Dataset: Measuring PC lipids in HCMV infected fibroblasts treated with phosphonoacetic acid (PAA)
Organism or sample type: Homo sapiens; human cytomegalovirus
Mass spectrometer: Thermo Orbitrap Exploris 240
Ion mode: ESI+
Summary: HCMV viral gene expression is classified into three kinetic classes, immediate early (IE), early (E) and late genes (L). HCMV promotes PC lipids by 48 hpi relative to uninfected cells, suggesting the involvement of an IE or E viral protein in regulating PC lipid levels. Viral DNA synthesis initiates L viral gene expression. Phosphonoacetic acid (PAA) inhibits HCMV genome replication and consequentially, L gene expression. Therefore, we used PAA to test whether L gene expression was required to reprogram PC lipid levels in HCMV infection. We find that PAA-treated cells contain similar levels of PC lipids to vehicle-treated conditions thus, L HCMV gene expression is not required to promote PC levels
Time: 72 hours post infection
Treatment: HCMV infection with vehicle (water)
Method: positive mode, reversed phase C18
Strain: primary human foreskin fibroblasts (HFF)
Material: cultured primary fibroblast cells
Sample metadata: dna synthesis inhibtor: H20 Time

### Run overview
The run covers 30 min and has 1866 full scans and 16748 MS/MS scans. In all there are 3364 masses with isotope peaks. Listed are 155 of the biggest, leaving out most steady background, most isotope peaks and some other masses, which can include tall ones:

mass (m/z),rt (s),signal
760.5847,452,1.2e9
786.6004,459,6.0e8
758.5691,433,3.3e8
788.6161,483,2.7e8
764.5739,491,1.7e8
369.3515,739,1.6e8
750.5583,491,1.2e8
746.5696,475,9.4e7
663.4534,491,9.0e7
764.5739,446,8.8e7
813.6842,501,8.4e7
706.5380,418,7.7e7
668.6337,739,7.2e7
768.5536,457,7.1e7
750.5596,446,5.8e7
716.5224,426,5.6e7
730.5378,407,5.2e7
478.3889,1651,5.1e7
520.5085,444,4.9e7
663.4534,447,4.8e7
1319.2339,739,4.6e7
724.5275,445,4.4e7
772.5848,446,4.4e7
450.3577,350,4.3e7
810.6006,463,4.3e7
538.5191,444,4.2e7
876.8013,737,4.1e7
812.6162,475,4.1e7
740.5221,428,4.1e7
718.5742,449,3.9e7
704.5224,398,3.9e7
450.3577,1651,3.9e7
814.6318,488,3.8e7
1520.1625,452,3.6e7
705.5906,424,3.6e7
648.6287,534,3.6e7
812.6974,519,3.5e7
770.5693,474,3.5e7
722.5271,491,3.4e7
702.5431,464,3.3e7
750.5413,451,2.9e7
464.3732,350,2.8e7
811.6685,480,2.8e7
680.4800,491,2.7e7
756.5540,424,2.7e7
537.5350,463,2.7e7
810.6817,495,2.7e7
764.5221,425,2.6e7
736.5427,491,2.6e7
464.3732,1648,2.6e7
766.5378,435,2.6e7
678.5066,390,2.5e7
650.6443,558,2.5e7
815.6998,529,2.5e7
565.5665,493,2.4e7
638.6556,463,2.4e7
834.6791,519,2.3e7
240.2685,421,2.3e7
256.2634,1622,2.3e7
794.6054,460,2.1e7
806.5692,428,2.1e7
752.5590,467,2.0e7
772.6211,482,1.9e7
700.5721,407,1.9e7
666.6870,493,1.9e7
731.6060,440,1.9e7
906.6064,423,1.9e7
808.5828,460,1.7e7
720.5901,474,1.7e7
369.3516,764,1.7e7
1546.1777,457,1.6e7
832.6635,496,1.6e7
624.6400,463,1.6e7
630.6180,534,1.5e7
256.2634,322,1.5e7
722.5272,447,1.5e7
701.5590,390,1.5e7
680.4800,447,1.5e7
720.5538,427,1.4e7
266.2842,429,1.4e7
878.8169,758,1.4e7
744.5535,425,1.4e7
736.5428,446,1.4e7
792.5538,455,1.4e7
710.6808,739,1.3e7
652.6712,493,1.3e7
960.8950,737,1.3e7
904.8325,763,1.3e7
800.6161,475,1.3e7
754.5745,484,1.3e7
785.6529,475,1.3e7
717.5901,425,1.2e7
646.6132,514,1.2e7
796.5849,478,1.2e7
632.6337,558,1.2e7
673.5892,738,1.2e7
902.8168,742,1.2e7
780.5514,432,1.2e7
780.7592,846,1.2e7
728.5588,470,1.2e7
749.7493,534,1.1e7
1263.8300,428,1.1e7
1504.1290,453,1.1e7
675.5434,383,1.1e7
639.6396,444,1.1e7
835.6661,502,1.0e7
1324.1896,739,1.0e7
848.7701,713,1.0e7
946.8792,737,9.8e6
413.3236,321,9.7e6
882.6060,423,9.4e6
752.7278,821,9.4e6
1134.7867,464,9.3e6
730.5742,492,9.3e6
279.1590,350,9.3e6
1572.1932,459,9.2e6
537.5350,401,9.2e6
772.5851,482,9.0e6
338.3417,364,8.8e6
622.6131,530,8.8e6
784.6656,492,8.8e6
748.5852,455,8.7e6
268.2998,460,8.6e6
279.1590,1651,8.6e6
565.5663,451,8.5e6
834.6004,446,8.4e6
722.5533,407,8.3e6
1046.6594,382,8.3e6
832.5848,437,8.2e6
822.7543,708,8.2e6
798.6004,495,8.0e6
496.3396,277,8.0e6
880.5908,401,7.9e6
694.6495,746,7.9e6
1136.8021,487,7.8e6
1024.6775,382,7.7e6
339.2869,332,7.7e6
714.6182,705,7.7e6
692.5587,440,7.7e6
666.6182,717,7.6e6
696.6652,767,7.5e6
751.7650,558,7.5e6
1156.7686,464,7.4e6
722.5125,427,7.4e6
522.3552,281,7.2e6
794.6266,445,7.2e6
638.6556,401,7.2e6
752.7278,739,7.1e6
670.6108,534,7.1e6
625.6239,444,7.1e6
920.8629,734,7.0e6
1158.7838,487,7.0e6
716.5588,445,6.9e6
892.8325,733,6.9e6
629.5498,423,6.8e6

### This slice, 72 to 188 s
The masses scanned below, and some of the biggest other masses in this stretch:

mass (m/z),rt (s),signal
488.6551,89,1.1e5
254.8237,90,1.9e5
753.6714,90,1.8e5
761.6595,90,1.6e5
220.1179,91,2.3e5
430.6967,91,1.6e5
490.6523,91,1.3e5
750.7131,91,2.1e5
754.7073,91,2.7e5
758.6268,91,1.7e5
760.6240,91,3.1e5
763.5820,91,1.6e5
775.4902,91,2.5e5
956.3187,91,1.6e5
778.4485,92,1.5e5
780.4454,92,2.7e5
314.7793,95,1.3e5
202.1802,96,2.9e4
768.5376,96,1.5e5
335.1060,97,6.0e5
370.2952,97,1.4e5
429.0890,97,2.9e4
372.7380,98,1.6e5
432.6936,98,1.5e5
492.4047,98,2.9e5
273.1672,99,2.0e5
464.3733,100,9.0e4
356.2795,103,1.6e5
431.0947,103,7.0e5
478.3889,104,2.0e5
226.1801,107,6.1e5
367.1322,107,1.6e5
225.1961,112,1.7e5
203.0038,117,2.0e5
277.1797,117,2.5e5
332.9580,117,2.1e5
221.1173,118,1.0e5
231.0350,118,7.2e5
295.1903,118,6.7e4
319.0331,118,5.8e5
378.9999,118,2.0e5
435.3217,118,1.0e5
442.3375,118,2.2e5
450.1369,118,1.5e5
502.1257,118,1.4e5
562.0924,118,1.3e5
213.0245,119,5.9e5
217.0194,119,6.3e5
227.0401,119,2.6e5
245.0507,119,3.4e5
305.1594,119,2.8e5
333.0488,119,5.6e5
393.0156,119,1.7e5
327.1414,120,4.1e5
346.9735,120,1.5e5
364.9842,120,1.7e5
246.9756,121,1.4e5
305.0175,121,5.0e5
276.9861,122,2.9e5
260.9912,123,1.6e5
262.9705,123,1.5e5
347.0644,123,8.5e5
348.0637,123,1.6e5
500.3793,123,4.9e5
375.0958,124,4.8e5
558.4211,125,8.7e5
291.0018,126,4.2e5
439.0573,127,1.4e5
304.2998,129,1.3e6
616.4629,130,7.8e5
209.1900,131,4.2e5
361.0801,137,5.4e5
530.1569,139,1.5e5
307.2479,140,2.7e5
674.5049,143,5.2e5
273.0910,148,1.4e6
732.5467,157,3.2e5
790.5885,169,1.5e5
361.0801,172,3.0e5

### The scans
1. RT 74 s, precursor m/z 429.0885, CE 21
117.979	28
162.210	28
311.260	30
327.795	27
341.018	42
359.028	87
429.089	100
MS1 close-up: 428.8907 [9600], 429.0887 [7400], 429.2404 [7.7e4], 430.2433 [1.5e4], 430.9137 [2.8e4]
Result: Likely siloxane background ion. This scan alone may not settle the call. Estimated probability 0.93. The spectrum may be mixed.

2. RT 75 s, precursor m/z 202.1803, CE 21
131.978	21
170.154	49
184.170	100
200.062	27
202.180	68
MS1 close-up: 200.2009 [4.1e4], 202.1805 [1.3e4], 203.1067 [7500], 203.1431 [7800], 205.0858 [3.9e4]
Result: C11H24NO2+; most likely C11H23NO2 as [M+H]+. No structure assigned. Estimated probability 0.89.
Ranked candidates for C11H23NO2 [M+H]+:
- 15% 11-aminoundecanoicacid, NCCCCCCCCCCC(=O)O
- 85% something else
Peak assignments:
- 170.154 C10H20NO+ (CH4O lost)
- 184.170 C11H22NO+ (H2O lost)
- 202.180 C11H24NO2+ (precursor)

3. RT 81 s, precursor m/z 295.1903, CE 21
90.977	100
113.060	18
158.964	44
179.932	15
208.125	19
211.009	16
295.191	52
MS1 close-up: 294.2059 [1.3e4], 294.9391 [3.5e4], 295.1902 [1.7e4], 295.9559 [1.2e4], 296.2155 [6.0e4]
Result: Best ion formula, uncertain: C17H27O4+. Another ion of the same compound would help confirm this. Much of the strong signal is not assigned to this ion. The spectrum may be mixed.

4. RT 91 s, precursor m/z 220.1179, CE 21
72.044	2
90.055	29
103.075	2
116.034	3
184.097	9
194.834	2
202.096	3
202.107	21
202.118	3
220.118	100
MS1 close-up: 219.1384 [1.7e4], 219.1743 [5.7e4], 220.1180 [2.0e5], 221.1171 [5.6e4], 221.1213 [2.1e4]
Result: C9H17NO5, seen as [M+H]+. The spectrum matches pantothenic acid, CC(C)(CO)C(O)C(=O)NCCC(=O)O (MSI level 2). Class: Organic oxygen compounds > Organooxygen compounds.
Peak assignments:
- 72.044 C3H6NO+
- 90.055 C3H8NO2+
- 103.075 C5H11O2+ (*C(O)C(C)(C)CO)
- 116.034 C4H6NO3+ (*C(=O)NCCC(=O)O)
- 184.097 C9H14NO3+ (2 H2O lost)
- 202.107 C9H16NO4+ (H2O lost)
- 220.118 C9H18NO5+ (precursor)

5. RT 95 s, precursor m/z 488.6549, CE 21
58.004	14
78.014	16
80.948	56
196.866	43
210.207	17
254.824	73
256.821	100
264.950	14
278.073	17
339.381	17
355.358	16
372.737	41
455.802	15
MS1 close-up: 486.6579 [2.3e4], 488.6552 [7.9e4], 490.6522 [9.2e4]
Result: Likely inorganic or metal-containing ion. Estimated probability 0.80.

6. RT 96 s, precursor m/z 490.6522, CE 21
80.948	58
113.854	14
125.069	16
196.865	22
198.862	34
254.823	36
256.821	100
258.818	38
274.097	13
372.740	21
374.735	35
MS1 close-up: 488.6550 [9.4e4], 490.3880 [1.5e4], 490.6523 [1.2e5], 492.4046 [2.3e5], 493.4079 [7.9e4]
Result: Likely inorganic or metal-containing ion. Estimated probability 0.80.

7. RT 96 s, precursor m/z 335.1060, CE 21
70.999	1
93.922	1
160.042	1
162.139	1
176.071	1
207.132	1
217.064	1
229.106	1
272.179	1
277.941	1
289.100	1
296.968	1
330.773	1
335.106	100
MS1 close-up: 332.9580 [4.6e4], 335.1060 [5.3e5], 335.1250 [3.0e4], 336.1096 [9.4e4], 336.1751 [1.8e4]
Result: Tentatively Penicillin G, CC1(C)SC2C(NC(=O)Cc3ccccc3)C(=O)N2C1C(=O)O or a related isomer (C16H18N2O4S, [M+H]+).

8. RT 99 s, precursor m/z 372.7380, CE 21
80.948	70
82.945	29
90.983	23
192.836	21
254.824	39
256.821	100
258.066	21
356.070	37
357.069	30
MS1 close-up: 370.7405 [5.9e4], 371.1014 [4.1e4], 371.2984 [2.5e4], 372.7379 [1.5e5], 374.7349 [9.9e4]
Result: Likely inorganic or metal-containing ion. Estimated probability 0.80.

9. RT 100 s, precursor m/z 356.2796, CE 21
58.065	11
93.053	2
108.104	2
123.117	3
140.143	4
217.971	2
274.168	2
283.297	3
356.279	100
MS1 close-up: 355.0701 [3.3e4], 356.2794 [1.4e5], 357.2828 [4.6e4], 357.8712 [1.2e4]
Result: Best ion formula, uncertain: C20H38NO4+. Estimated probability 0.84.
Ranked candidates for C20H37NO4 [M+H]+:
- 6% CCCCCCCC(C(=O)OC)C(=O)OC1CC(C)(C)NC(C)(C)C1
- 5% COC(=O)CCCCCCCCC(=O)OC1CC(C)(C)NC(C)(C)C1 (in silico)
- 4% CCC(C)(CC(C)(C)C(=O)OC)C(=O)OC1CC(C)(C)NC(C)(C)C1
- 85% something else
Peak assignments:
- 58.065 C3H8N+
- 123.117 C9H15+
- 140.143 C9H18N+
- 356.279 C20H38NO4+ (precursor)

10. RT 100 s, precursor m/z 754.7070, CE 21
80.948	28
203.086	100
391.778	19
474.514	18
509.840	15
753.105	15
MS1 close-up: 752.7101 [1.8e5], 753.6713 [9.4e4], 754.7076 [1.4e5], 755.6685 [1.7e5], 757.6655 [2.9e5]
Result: Ranked ion formulas (unconfirmed): C50H92NO3+, score 0.24. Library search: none.

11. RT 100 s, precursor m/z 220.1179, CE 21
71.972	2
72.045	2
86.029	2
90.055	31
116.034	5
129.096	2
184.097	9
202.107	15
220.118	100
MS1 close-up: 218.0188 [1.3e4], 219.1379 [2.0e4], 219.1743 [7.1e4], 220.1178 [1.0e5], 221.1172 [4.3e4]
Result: Neutral formula C9H17NO5 ([M+H]+); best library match pantothenic acid, SMILES O=C(NCCC(=O)O)C(O)C(C)(C)CO. Compound class: Organic oxygen compounds / Organooxygen compounds.
Peak assignments:
- 72.045 C3H6NO+
- 90.055 C3H8NO2+
- 116.034 C4H6NO3+ (*C(=O)NCCC(=O)O)
- 184.097 C9H14NO3+ (2 H2O lost)
- 202.107 C9H16NO4+ (H2O lost)
- 220.118 C9H18NO5+ (precursor)

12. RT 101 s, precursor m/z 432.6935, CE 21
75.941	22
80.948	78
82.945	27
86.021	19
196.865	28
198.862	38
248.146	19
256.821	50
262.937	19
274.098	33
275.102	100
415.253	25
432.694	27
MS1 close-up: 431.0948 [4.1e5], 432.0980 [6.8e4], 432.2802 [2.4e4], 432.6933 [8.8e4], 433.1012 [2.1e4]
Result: Likely inorganic or metal-containing ion. This scan alone may not settle the call. Estimated probability 0.78. The spectrum may be mixed.

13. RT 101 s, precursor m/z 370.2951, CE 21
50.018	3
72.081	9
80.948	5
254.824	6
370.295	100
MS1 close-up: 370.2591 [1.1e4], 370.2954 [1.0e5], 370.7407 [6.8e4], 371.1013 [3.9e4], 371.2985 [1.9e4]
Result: Best ion formula, uncertain: C21H40NO4+.

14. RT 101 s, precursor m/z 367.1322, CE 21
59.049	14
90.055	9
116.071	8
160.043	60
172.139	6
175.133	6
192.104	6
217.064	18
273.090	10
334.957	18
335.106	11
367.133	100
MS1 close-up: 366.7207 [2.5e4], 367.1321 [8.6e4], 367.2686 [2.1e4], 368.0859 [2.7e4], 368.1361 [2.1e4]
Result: C17H23N2O5S+; most likely C17H22N2O5S as [M+H]+. No structure assigned. Estimated probability 0.83.
Peak assignments:
- 59.049 C3H7O+
- 90.055 C3H8NO2+
- 116.071 C5H10NO2+
- 160.043 C6H10NO2S+
- 175.133 C9H19O3+
- 192.104 C8H18NO2S+
- 273.090 C11H17N2O4S+ (C6H6O lost)
- 335.106 C16H19N2O4S+ (CH4O lost)
- 367.133 C17H23N2O5S+ (precursor)

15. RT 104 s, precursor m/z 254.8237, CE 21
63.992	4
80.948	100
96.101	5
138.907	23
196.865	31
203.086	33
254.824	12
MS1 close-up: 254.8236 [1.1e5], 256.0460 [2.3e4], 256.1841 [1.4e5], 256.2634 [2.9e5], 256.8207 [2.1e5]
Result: Likely salt cluster ion: Cl4Na5+. Estimated probability 0.97.

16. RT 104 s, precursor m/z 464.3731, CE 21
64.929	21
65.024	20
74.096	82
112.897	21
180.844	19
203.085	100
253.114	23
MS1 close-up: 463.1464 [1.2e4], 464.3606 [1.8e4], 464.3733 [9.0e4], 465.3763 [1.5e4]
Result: Best ion formula, uncertain: C28H50NO4+. This scan alone may not settle the call.

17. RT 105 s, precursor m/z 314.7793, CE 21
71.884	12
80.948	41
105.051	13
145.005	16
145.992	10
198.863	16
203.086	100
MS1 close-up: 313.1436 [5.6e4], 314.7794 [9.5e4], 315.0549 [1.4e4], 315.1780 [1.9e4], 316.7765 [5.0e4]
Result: Likely inorganic or metal-containing ion. This scan alone may not settle the call. Estimated probability 0.78.

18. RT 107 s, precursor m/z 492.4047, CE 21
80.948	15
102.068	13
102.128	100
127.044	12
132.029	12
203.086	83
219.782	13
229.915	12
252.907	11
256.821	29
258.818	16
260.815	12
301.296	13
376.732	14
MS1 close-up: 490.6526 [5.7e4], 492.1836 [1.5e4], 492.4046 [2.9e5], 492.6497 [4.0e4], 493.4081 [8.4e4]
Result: Best ion formula, uncertain: C30H54NO4+.

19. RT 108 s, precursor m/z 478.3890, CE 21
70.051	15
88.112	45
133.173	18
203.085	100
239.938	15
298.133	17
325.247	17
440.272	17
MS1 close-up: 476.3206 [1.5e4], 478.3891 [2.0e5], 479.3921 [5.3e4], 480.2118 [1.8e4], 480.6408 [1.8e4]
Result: Best ion formula, uncertain: C29H52NO4+.

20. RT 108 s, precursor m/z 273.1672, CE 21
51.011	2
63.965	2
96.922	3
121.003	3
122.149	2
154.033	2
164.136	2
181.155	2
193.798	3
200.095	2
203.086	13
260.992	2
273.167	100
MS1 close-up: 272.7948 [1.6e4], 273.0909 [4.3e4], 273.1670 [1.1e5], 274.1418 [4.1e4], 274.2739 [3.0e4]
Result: Best ion formula, uncertain: C12H26NaO5+. Another ion of the same compound would help confirm this.

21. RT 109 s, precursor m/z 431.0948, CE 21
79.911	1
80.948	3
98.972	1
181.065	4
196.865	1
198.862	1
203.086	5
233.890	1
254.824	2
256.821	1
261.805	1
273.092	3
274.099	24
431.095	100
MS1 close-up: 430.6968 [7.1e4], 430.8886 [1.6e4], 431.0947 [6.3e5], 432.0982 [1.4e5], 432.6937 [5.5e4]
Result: Ranked ion formulas (unconfirmed): C25H19O5S+, score 0.81. If C25H19O5S+: assigned product ions: 273.092 C19H13O2+, 203.086 C16H11+, 181.065 C13H9O+. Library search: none.

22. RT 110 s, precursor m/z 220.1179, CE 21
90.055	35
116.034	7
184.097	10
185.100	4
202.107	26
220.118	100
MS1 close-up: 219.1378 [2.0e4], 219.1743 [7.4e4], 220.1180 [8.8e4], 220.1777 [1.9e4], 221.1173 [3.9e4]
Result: pantothenic acid, CC(C)(CO)C(O)C(=O)NCCC(=O)O; C9H17NO5, [M+H]+. No standard was run. Estimated probability 0.91.
Ranked candidates for C9H17NO5 [M+H]+:
- 91% pantothenic acid, CC(C)(CO)C(O)C(=O)NCCC(=O)O
- 9% something else
Peak assignments:
- 90.055 C3H8NO2+
- 116.034 C4H6NO3+ (*C(=O)NCCC(=O)O)
- 184.097 C9H14NO3+ (2 H2O lost)
- 202.107 C9H16NO4+ (H2O lost)
- 220.118 C9H18NO5+ (precursor)

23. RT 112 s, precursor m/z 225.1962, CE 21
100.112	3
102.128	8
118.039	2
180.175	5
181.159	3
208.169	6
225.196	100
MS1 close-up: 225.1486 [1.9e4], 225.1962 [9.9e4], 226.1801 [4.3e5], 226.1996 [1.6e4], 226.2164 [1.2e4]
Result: C13H25N2O+; most likely C13H24N2O as [M+H]+. No structure assigned. Estimated probability 0.74.
Peak assignments:
- 100.112 C6H14N+
- 102.128 C6H16N+
- 180.175 C12H22N+ (CH3NO lost)
- 181.159 C12H21O+ (CH4N2 lost)
- 208.169 C13H22NO+ (NH3 lost)
- 225.196 C13H25N2O+ (precursor)

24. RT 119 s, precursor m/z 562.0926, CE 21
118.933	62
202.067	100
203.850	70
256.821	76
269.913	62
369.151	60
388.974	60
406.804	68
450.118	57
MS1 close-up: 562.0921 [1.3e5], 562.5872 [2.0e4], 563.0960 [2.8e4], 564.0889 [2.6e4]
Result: Likely inorganic or metal-containing ion. Estimated probability 0.65.

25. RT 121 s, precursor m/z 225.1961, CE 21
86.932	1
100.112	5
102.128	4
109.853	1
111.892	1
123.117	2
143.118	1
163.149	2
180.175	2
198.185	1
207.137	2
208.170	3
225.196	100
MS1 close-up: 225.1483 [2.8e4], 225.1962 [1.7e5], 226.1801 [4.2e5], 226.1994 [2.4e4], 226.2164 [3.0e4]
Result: C13H25N2O+; most likely C13H24N2O as [M+H]+. No structure assigned. Estimated probability 0.91. Likely class: Carboxylic acids and derivatives.
Ranked candidates for C13H24N2O [M+H]+:
- 48% Dicyclohexylurea, O=C(NC1CCCCC1)NC1CCCCC1
- 52% something else
Peak assignments:
- 100.112 C6H14N+
- 102.128 C6H16N+
- 123.117 C9H15+
- 143.118 C7H15N2O+ (C6H10 lost)
- 163.149 C12H19+ (CH6N2O lost)
- 180.175 C12H22N+ (CH3NO lost)
- 198.185 C12H24NO+ (HCN lost)
- 208.170 C13H22NO+ (NH3 lost)
- 225.196 C13H25N2O+ (precursor)

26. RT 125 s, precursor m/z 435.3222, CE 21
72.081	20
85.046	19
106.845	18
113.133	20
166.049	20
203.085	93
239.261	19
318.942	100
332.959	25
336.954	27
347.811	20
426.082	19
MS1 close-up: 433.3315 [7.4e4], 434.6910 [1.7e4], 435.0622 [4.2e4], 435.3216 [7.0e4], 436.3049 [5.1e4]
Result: No formula scored well. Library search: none.

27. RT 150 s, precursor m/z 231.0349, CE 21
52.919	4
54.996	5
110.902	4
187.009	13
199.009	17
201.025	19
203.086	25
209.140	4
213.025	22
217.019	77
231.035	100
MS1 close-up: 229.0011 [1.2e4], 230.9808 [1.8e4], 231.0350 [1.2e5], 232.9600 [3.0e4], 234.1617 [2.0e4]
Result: Precursor loses H2O to 213.025, CH2O to 201.025, CH4O to 199.009. No formula scored well. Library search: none.

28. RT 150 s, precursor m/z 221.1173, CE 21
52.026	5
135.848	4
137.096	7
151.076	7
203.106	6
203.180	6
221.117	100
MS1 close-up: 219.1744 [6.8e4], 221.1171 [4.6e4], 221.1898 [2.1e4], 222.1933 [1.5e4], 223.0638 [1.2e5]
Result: Best ion formula, uncertain: C13H17O3+. Estimated probability 0.84.
Ranked candidates for C13H16O3 [M+H]+:
- 12% 6,7-dimethoxy-1-methyl-3,4-dihydro-1H-naphthalen-2-one, COc1cc2c(cc1OC)C(C)C(=O)CC2
- 88% something else
Peak assignments:
- 137.096 C9H13O+ (C4H4O2 lost)
- 151.076 C9H11O2+ (C4H6O lost)
- 203.106 C13H15O2+ (H2O lost)
- 221.117 C13H17O3+ (precursor)

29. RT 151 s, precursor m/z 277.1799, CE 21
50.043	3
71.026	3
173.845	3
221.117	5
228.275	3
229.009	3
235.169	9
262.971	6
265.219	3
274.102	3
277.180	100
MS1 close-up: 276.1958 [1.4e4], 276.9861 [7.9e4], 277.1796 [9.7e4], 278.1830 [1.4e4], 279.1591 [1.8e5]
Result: Best ion formula, uncertain: C17H25O3+.

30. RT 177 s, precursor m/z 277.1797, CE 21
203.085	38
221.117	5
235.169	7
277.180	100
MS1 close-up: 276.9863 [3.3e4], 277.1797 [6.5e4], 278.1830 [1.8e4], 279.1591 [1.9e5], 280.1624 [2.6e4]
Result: Best ion formula, uncertain: C17H25O3+.

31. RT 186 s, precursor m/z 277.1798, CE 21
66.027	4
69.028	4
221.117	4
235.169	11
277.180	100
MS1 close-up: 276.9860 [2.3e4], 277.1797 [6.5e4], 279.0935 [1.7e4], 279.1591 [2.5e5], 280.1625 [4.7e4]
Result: The ion is C17H25O3+. Estimated probability 0.96.
Peak assignments:
- 221.117 C13H17O3+ (C4H8 lost)
- 235.169 C15H23O2+ (C2H2O lost)
- 277.180 C17H25O3+ (precursor)

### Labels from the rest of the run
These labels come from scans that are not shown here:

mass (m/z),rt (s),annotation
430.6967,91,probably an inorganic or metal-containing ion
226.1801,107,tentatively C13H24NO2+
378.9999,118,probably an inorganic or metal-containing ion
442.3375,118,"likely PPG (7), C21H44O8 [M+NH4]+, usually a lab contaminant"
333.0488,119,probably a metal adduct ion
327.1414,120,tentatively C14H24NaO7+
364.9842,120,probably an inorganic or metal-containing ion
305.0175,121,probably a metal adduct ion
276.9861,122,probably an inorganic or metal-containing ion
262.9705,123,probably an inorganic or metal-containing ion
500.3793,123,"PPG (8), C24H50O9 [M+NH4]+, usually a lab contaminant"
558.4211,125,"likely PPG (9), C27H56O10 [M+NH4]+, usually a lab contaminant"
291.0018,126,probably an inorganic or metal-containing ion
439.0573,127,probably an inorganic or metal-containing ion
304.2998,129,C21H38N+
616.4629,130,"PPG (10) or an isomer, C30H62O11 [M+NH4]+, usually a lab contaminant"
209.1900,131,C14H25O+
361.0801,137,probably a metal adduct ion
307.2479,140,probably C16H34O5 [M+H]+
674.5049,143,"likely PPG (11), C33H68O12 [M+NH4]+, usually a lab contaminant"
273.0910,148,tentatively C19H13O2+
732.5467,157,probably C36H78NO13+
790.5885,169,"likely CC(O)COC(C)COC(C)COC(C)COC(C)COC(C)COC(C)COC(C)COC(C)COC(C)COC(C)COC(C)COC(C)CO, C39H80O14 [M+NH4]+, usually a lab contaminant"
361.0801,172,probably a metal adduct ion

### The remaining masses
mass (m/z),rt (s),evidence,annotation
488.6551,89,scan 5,probably an inorganic or metal-containing ion
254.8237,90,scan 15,probably a salt cluster ion
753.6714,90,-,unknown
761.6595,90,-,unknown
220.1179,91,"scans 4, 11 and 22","putatively pantothenic acid, C9H17NO5 [M+H]+"
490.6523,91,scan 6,probably an inorganic or metal-containing ion
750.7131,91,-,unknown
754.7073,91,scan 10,unknown
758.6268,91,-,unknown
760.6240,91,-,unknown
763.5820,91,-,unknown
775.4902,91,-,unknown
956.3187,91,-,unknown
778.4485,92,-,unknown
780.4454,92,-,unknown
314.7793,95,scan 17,probably an inorganic or metal-containing ion
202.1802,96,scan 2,probably C11H23NO2 [M+H]+
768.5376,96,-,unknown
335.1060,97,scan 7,"tentatively Penicillin G or an isomer, C16H18N2O4S [M+H]+"
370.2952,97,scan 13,tentatively C21H40NO4+
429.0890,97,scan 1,probably a siloxane background ion
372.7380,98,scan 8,probably an inorganic or metal-containing ion
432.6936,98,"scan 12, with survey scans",probably an isotope peak of 430.6967
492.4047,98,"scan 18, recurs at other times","tentatively C30H54NO4+ (perhaps background, or a peak's tail)"
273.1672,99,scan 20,tentatively C12H26NaO5+
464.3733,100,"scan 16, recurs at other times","tentatively C28H50NO4+ (perhaps background, or a peak's tail)"
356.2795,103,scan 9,tentatively C20H38NO4+
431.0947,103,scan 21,unknown
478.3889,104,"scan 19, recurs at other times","tentatively C29H52NO4+ (perhaps background, or a peak's tail)"
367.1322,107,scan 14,probably C17H22N2O5S [M+H]+
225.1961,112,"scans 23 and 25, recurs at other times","probably C13H24N2O [M+H]+ (perhaps background, or a peak's tail)"
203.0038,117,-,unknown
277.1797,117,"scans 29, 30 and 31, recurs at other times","tentatively C17H25O3+ (perhaps background, or a peak's tail)"
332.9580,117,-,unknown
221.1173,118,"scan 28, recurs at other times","tentatively C13H17O3+ (perhaps background, or a peak's tail)"
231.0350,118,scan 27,unknown
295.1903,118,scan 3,tentatively C17H27O4+ (the spectrum may be mixed)
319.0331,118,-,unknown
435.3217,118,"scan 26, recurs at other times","unknown (perhaps background, or a peak's tail)"
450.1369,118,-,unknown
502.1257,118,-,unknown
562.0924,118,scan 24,probably an inorganic or metal-containing ion
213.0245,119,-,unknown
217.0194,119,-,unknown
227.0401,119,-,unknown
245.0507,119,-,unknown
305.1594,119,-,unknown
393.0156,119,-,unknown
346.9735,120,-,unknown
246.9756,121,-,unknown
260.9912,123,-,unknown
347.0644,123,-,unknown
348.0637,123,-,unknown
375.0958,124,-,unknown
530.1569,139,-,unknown